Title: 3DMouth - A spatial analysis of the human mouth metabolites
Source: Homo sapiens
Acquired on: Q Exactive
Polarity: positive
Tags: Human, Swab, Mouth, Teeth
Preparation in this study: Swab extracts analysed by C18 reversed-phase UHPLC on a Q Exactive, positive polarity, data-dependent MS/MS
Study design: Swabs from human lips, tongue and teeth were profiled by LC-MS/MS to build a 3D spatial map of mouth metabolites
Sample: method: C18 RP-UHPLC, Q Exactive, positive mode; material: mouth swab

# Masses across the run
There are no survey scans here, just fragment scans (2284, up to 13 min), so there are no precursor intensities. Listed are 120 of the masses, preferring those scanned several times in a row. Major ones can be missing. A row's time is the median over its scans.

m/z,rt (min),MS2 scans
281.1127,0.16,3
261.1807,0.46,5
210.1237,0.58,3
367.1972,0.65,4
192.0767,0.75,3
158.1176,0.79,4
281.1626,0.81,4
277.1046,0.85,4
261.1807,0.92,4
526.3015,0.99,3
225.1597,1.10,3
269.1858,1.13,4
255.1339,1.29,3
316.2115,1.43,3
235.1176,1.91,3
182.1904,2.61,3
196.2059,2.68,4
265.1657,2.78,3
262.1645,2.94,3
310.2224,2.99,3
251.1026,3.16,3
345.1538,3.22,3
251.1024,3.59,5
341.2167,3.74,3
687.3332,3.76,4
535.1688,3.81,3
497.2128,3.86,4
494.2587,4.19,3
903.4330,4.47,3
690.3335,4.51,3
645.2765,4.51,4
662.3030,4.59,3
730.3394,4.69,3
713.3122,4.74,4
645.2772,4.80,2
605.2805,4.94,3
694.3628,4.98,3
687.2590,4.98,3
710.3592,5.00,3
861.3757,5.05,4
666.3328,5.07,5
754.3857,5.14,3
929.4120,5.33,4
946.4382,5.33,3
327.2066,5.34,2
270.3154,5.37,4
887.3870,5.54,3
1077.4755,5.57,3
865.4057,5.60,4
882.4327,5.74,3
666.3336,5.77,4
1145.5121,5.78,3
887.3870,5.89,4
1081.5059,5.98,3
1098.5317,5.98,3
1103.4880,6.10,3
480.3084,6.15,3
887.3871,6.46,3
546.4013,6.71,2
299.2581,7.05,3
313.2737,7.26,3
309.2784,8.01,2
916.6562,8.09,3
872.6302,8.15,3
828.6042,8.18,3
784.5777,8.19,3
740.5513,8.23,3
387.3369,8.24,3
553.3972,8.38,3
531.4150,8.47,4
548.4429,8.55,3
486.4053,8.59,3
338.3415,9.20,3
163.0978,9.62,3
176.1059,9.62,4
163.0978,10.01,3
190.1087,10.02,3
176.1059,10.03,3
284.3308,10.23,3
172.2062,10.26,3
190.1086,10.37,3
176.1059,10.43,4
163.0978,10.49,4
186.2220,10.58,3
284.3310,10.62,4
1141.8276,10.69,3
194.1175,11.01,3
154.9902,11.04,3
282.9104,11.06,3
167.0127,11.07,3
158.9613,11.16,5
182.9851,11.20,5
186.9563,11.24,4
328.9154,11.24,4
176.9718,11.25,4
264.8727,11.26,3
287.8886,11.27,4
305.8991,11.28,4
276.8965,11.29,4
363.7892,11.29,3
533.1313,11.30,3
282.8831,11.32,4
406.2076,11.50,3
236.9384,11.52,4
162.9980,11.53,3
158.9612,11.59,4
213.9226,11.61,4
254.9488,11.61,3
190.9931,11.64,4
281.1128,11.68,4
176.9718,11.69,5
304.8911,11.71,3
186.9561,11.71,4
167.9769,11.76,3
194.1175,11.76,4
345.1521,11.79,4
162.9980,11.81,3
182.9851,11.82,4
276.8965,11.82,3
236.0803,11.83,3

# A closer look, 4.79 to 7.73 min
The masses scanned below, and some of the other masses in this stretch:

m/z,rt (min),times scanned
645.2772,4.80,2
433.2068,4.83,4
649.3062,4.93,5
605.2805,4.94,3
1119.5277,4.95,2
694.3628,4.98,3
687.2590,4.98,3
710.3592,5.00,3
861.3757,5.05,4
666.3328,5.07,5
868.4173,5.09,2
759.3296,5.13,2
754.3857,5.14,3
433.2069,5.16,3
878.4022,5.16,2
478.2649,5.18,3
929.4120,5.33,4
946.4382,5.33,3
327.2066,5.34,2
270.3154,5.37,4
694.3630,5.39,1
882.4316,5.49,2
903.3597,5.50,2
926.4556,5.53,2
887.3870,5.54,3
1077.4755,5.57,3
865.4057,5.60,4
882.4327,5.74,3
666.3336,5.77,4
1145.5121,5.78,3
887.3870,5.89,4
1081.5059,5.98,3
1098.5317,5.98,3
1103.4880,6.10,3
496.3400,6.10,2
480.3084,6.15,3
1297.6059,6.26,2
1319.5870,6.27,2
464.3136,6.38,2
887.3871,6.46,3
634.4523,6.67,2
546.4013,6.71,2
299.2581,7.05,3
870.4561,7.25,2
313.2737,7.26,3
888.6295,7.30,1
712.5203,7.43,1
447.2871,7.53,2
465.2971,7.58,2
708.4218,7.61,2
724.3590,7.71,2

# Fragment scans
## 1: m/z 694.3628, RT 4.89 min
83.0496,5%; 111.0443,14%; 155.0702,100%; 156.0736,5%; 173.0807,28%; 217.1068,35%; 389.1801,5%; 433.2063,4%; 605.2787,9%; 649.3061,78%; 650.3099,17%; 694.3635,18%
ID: Precursor loses C2H7N to 649.3061. Low-mass fragments fit 83.0496 C5H7O+.

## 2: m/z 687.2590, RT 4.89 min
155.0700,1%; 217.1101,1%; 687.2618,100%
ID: Ion C30H48KO15+, likely [M+K]+ of C30H48O15; structure open. (p = 0.82) Class: Carboxylic acids and derivatives. Another ion of the same compound would help confirm this.

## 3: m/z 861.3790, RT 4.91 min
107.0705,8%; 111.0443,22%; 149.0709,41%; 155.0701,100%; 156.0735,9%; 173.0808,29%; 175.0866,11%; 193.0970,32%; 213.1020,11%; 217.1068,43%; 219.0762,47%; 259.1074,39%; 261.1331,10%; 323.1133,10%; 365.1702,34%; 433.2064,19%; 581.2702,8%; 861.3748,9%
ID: Low-mass fragments fit 107.0705 C4H11O3+.

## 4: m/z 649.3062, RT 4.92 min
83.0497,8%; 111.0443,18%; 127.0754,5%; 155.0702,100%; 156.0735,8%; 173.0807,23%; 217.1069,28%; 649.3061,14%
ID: Tentative composition C30H49O15+. (p = 0.66).
Ranked candidates for C30H48O15 [M+H]+: O=C1CCCCC(=O)OCCOCCOC(=O)CCCCC(=O)OCCOCCOC(=O)CCCCC(=O)OCCOCCO1 (in silico) (22%); not listed (78%)
Annotated peaks: m/z 83.0497 C5H7O+; m/z 111.0443 C6H7O2+; m/z 127.0754 C7H11O2+; m/z 217.1069 C10H17O5+; m/z 649.3061 C30H49O15+ (precursor)

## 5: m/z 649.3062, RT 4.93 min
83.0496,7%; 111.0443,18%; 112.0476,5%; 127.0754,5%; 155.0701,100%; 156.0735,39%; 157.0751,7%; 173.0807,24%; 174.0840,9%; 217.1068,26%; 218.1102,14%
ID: Tentative composition C30H49O15+. (p = 0.66).
Ranked candidates for C30H48O15 [M+H]+: O=C1CCCCC(=O)OCCOCCOC(=O)CCCCC(=O)OCCOCCOC(=O)CCCCC(=O)OCCOCCO1 (in silico) (22%); not listed (78%)
Annotated peaks: m/z 83.0496 C5H7O+; m/z 111.0443 C6H7O2+; m/z 127.0754 C7H11O2+; m/z 217.1068 C10H17O5+; m/z 218.1102 C17H14+•

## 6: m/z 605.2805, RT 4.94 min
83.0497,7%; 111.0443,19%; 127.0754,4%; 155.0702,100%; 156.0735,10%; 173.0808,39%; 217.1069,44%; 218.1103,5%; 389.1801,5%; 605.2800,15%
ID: Ion C28H45O14+, likely [M+H]+ of C28H44O14; structure open. (p = 0.71).
Annotated peaks: m/z 83.0497 C5H7O+; m/z 111.0443 C6H7O2+; m/z 127.0754 C7H11O2+; m/z 217.1069 C10H17O5+; m/z 389.1801 C18H29O9+; m/z 605.2800 C28H45O14+ (precursor)

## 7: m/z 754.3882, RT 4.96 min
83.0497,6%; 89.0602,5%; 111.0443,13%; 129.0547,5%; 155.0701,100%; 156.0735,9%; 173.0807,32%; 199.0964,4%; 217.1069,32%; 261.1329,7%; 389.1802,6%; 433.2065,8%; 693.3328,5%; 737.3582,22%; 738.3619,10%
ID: Ion C34H60NO17+, likely [M+NH4]+ of C34H56O17; structure open. (p = 0.85).
Annotated peaks: m/z 83.0497 C5H7O+; m/z 89.0602 C4H9O2+; m/z 111.0443 C6H7O2+; m/z 129.0547 C6H9O3+; m/z 199.0964 C10H15O4+; m/z 217.1069 C10H17O5+; m/z 261.1329 C12H21O6+; m/z 389.1802 C18H29O9+; m/z 433.2065 C20H33O10+; m/z 693.3328 C32H53O16+; m/z 737.3582 C34H57O17+

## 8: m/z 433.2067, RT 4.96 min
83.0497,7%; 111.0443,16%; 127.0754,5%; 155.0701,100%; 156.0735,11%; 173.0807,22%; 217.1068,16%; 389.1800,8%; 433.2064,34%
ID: Tentatively 1,4,7,14,17,20-hexaoxacyclohexacosane-8,13,21,26-tetrone, O=C1CCCCC(=O)OCCOCCOC(=O)CCCCC(=O)OCCOCCO1 (C20H32O10, [M+H]+). (p = 0.67). Class: Carboxylic acids and derivatives.
Ranked candidates for C20H32O10 [M+H]+: 1,4,7,14,17,20-hexaoxacyclohexacosane-8,13,21,26-tetrone, O=C1CCCCC(=O)OCCOCCOC(=O)CCCCC(=O)OCCOCCO1 (67%); not listed (33%)
Annotated peaks: m/z 83.0497 C5H7O+; m/z 111.0443 C6H7O2+; m/z 127.0754 C7H11O2+; m/z 217.1068 C10H17O5+; m/z 389.1800 C18H29O9+; m/z 433.2064 C20H33O10+ (precursor)

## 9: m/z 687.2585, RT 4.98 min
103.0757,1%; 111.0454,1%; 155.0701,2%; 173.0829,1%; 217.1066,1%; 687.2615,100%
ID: Tentative composition C30H48KO15+. Another ion of the same compound would help confirm this. (p = 0.72).
Annotated peaks: m/z 103.0757 C5H11O2+; m/z 217.1066 C10H17O5+; m/z 687.2615 C30H48KO15+ (precursor)

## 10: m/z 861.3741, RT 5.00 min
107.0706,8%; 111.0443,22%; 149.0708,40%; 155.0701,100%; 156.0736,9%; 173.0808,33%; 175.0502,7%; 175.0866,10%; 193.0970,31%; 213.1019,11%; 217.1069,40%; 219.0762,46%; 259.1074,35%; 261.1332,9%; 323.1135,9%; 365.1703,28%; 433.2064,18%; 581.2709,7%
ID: Low-mass fragments fit 107.0706 C4H11O3+.

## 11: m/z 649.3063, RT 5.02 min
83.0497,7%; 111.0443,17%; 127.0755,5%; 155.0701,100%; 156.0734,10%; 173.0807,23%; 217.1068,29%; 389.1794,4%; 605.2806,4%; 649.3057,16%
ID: Tentative composition C30H49O15+. (p = 0.66).
Ranked candidates for C30H48O15 [M+H]+: O=C1CCCCC(=O)OCCOCCOC(=O)CCCCC(=O)OCCOCCOC(=O)CCCCC(=O)OCCOCCO1 (in silico) (22%); not listed (78%)
Annotated peaks: m/z 83.0497 C5H7O+; m/z 111.0443 C6H7O2+; m/z 127.0755 C7H11O2+; m/z 217.1068 C10H17O5+; m/z 389.1794 C18H29O9+; m/z 605.2806 C28H45O14+; m/z 649.3057 C30H49O15+ (precursor)

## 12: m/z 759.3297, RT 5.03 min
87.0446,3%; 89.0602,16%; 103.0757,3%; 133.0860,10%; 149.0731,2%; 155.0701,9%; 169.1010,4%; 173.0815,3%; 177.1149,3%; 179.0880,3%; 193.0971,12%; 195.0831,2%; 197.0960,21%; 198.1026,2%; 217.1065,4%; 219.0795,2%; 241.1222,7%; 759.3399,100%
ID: Low-mass fragments fit 169.1010 C13H13+, 89.0602 C4H9O2+, 87.0446 C4H7O2+. Commonly read as 89.0602 (polyethylene glycol unit), though other structures fit.

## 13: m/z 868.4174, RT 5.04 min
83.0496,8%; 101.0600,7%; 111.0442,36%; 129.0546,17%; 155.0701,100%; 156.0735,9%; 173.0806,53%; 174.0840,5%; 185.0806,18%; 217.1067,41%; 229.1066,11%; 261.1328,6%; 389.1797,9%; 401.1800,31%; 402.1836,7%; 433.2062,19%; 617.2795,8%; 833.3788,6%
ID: Tentative composition C39H66NO20+. (p = 0.85).
Annotated peaks: m/z 83.0496 C5H7O+; m/z 101.0600 C5H9O2+; m/z 111.0442 C6H7O2+; m/z 129.0546 C6H9O3+; m/z 185.0806 C9H13O4+; m/z 217.1067 C10H17O5+; m/z 229.1066 C11H17O5+; m/z 261.1328 C12H21O6+; m/z 389.1797 C18H29O9+; m/z 401.1800 C19H29O9+; m/z 433.2062 C20H33O10+; m/z 617.2795 C29H45O14+; m/z 833.3788 C39H61O19+

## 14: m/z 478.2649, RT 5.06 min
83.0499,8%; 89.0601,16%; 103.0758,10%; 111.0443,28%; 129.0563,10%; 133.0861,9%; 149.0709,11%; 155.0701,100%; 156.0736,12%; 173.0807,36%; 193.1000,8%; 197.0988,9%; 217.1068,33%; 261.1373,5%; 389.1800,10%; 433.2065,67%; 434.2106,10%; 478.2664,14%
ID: Ion C22H40NO10+, likely [M+NH4]+ of C22H36O10; structure open. This scan alone may not settle the call. (p = 0.78).
Annotated peaks: m/z 83.0499 C5H7O+; m/z 89.0601 C4H9O2+; m/z 103.0758 C5H11O2+; m/z 111.0443 C6H7O2+; m/z 133.0861 C6H13O3+; m/z 217.1068 C10H17O5+; m/z 389.1800 C18H29O9+; m/z 433.2065 C20H33O10+; m/z 478.2664 C22H40NO10+ (precursor)

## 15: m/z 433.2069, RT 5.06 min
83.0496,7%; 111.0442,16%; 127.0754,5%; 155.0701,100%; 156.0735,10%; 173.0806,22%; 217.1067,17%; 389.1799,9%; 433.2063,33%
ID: Tentatively 1,4,7,14,17,20-hexaoxacyclohexacosane-8,13,21,26-tetrone, O=C1CCCCC(=O)OCCOCCOC(=O)CCCCC(=O)OCCOCCO1 (C20H32O10, [M+H]+). (p = 0.67). Class: Carboxylic acids and derivatives.
Ranked candidates for C20H32O10 [M+H]+: 1,4,7,14,17,20-hexaoxacyclohexacosane-8,13,21,26-tetrone, O=C1CCCCC(=O)OCCOCCOC(=O)CCCCC(=O)OCCOCCO1 (67%); not listed (33%)
Annotated peaks: m/z 83.0496 C5H7O+; m/z 111.0442 C6H7O2+; m/z 127.0754 C7H11O2+; m/z 217.1067 C10H17O5+; m/z 389.1799 C18H29O9+; m/z 433.2063 C20H33O10+ (precursor)

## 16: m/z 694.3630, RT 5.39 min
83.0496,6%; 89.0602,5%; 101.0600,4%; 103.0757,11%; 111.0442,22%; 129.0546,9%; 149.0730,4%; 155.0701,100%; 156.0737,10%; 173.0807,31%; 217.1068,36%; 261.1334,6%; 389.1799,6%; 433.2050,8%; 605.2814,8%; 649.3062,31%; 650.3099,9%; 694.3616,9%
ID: Best formula C38H44FN9O3 as [M+H]+; not identified further.
Annotated peaks: m/z 83.0496 C5H7O+; m/z 101.0600 C5H9O2+; m/z 103.0757 C5H11O2+; m/z 111.0442 C6H7O2+; m/z 129.0546 C6H9O3+; m/z 149.0730 C5H10FN2O2+; m/z 217.1068 C9H11N7+•; m/z 605.2814 C34H34FN8O2+; m/z 649.3062 C36H38FN8O3+; m/z 694.3616 C38H45FN9O3+ (precursor)

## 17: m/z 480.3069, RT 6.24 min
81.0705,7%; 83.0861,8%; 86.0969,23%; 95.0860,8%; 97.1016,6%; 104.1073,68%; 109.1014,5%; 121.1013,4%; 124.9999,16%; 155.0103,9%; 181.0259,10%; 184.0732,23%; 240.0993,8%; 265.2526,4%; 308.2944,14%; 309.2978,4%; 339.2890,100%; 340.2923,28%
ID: Composition C23H47NO7P+; not identified further. (p = 1.00). Class: Glycerophospholipids.
Annotated peaks: m/z 81.0705 C6H9+; m/z 83.0861 C6H11+; m/z 86.0969 C5H12N+; m/z 95.0860 C7H11+; m/z 97.1016 C7H13+; m/z 104.1073 C5H14NO+; m/z 109.1014 C8H13+; m/z 121.1013 C9H13+; m/z 124.9999 C2H6O4P+; m/z 155.0103 C3H8O5P+; m/z 181.0259 C5H10O5P+; m/z 184.0732 C5H15NO4P+; m/z 240.0993 C8H19NO5P+; m/z 265.2526 C18H33O+; m/z 308.2944 C20H38NO+; m/z 339.2890 C21H39O3+

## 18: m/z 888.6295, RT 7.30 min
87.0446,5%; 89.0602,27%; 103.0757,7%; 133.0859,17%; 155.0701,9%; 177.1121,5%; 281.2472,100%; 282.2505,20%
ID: Formula only (level 4): C48H87O11P, [M+NH4]+.
Annotated peaks: m/z 87.0446 C4H7O2+; m/z 103.0757 C5H11O2+; m/z 281.2472 C18H33O2+

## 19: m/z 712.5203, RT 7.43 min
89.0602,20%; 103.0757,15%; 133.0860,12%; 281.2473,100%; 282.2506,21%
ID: Ion C36H74NO12+, likely [M+NH4]+ of C36H70O12; structure open. (p = 0.94). Class: Fatty Acyls.
Ranked candidates for C36H70O12 [M+NH4]+: CCCCCCC(O)CC=CCCCCCCCC(=O)OCCOCCOCCOCCOCCOCCOCCOCCOCCO (in silico) (7%); CCCCCCC=CCCCCCCCC(=O)OCCOCCOCCOCCOCCOCCOCCOCCOCCOCCO (in silico) (3%); not listed (90%)
Annotated peaks: m/z 89.0602 C4H9O2+; m/z 103.0757 C5H11O2+; m/z 133.0860 C6H13O3+; m/z 281.2473 C18H33O2+

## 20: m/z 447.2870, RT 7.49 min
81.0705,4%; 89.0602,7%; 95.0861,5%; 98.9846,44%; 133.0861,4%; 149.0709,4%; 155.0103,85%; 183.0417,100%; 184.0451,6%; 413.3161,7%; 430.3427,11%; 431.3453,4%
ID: Composition C23H44O6P+; not identified further. Another ion of the same compound would help confirm this. (p = 0.93).
Annotated peaks: m/z 81.0705 C6H9+; m/z 95.0861 C7H11+; m/z 98.9846 H4O4P+; m/z 155.0103 C3H8O5P+; m/z 183.0417 C5H12O5P+

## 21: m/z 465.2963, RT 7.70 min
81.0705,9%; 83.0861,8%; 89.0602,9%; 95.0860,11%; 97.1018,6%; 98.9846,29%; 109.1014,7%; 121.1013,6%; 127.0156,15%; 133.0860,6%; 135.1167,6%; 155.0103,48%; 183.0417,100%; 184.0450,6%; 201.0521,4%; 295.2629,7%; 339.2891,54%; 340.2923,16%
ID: [M+H]+ of C23H45O7P; a weak lead is CCCCCCCCC=CCCCCCCCC(=O)OCC(O)COP(=O)(O)OCC or something close to it. (p = 0.51). Class: Glycerophospholipids.
Annotated peaks: m/z 81.0705 C6H9+; m/z 83.0861 C6H11+; m/z 89.0602 C4H9O2+; m/z 95.0860 C7H11+; m/z 97.1018 C7H13+; m/z 98.9846 H4O4P+; m/z 109.1014 C8H13+; m/z 121.1013 C9H13+; m/z 127.0156 C2H8O4P+; m/z 133.0860 C6H13O3+; m/z 135.1167 C10H15+; m/z 155.0103 C3H8O5P+; m/z 183.0417 C5H12O5P+; m/z 201.0521 C5H14O6P+; m/z 295.2629 C19H35O2+; m/z 339.2891 C21H39O3+

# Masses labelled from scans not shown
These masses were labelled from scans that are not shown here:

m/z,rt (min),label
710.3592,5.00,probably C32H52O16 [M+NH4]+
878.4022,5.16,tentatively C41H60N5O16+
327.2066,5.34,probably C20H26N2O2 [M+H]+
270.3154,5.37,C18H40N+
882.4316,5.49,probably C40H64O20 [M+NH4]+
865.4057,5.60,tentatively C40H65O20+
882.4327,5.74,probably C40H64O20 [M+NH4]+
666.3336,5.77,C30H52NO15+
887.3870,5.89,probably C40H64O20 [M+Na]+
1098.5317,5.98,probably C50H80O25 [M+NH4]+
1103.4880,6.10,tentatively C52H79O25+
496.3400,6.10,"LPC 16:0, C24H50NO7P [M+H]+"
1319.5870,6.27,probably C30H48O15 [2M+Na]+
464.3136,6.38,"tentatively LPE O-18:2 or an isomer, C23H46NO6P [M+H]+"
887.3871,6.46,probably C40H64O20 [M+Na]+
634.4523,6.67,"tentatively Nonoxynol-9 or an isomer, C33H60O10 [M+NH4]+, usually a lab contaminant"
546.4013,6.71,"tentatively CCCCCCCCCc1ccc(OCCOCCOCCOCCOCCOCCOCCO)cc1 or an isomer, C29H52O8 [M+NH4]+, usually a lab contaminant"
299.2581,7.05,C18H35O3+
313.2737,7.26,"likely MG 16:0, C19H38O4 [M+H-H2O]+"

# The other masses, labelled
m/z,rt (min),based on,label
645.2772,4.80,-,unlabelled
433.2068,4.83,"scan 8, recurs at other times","tentatively 1,4,7,14,17,20-hexaoxacyclohexacosane-8,13,21,26-tetrone, C20H32O10 [M+H]+, usually a lab contaminant (perhaps background, or a peak's tail)"
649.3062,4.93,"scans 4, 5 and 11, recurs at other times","tentatively C30H49O15+ (perhaps background, or a peak's tail)"
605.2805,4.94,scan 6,probably C28H44O14 [M+H]+
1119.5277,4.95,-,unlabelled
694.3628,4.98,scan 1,unlabelled
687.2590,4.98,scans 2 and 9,probably C30H48O15 [M+K]+
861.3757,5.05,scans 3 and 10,unlabelled
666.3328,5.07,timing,probably [M+NH4]+ of the molecule that gives 687.2590 (C30H48O15)
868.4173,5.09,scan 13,tentatively C39H66NO20+
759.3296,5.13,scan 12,unlabelled
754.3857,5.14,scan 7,probably C34H56O17 [M+NH4]+
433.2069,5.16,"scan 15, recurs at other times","tentatively 1,4,7,14,17,20-hexaoxacyclohexacosane-8,13,21,26-tetrone, C20H32O10 [M+H]+, usually a lab contaminant (perhaps background, or a peak's tail)"
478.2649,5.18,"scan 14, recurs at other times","probably C22H36O10 [M+NH4]+ (perhaps background, or a peak's tail)"
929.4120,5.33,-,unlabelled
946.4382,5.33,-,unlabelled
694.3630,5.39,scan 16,probably C38H44FN9O3 [M+H]+
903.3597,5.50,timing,probably [M+K]+ of the molecule that gives 882.4316 (C40H64O20)
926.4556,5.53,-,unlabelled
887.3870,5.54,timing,probably [M+Na]+ of the molecule that gives 882.4316 (C40H64O20)
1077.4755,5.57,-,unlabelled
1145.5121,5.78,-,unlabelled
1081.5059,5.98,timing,probably [M+H]+ of the molecule that gives 1098.5317 (C50H80O25)
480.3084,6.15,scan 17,C23H47NO7P+
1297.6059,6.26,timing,probably [2M+H]+ of the molecule that gives 1319.5870 (C30H48O15)
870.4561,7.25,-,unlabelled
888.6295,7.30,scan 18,probably C48H87O11P [M+NH4]+
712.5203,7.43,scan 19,probably C36H70O12 [M+NH4]+
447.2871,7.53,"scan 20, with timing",probably [M+H-H2O]+ of the molecule that gives 465.2971 (tentatively CCCCCCCCC=CCCCCCCCC(=O)OCC(O)COP(=O)(O)OCC or an isomer)
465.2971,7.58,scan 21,"tentatively CCCCCCCCC=CCCCCCCCC(=O)OCC(O)COP(=O)(O)OCC or an isomer, C23H45O7P [M+H]+"
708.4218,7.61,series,"likely an ethoxylated polymer, in a series with steps of C2H4O"
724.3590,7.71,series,"likely an ethoxylated polymer, in a series with steps of C2H4O"

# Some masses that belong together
- At 4.98 min, 2 masses probably come from one molecule, C30H48O15: 687.2590 [M+K]+ and 666.3328 [M+NH4]+.
- At 5.49 min, 3 masses probably come from one molecule, C40H64O20: 882.4316 [M+NH4]+, 887.3870 [M+Na]+ and 903.3597 [M+K]+.
- At 5.98 min, 2 masses probably come from one molecule, C50H80O25: 1098.5317 [M+NH4]+ and 1081.5059 [M+H]+.
- At 6.27 min, 2 masses probably come from one molecule, C30H48O15: 1319.5870 [2M+Na]+ and 1297.6059 [2M+H]+.
- At 7.58 min, 2 masses probably come from one molecule, tentatively CCCCCCCCC=CCCCCCCCC(=O)OCC(O)COP(=O)(O)OCC or an isomer (C23H45O7P): 465.2971 [M+H]+ and 447.2871 [M+H-H2O]+.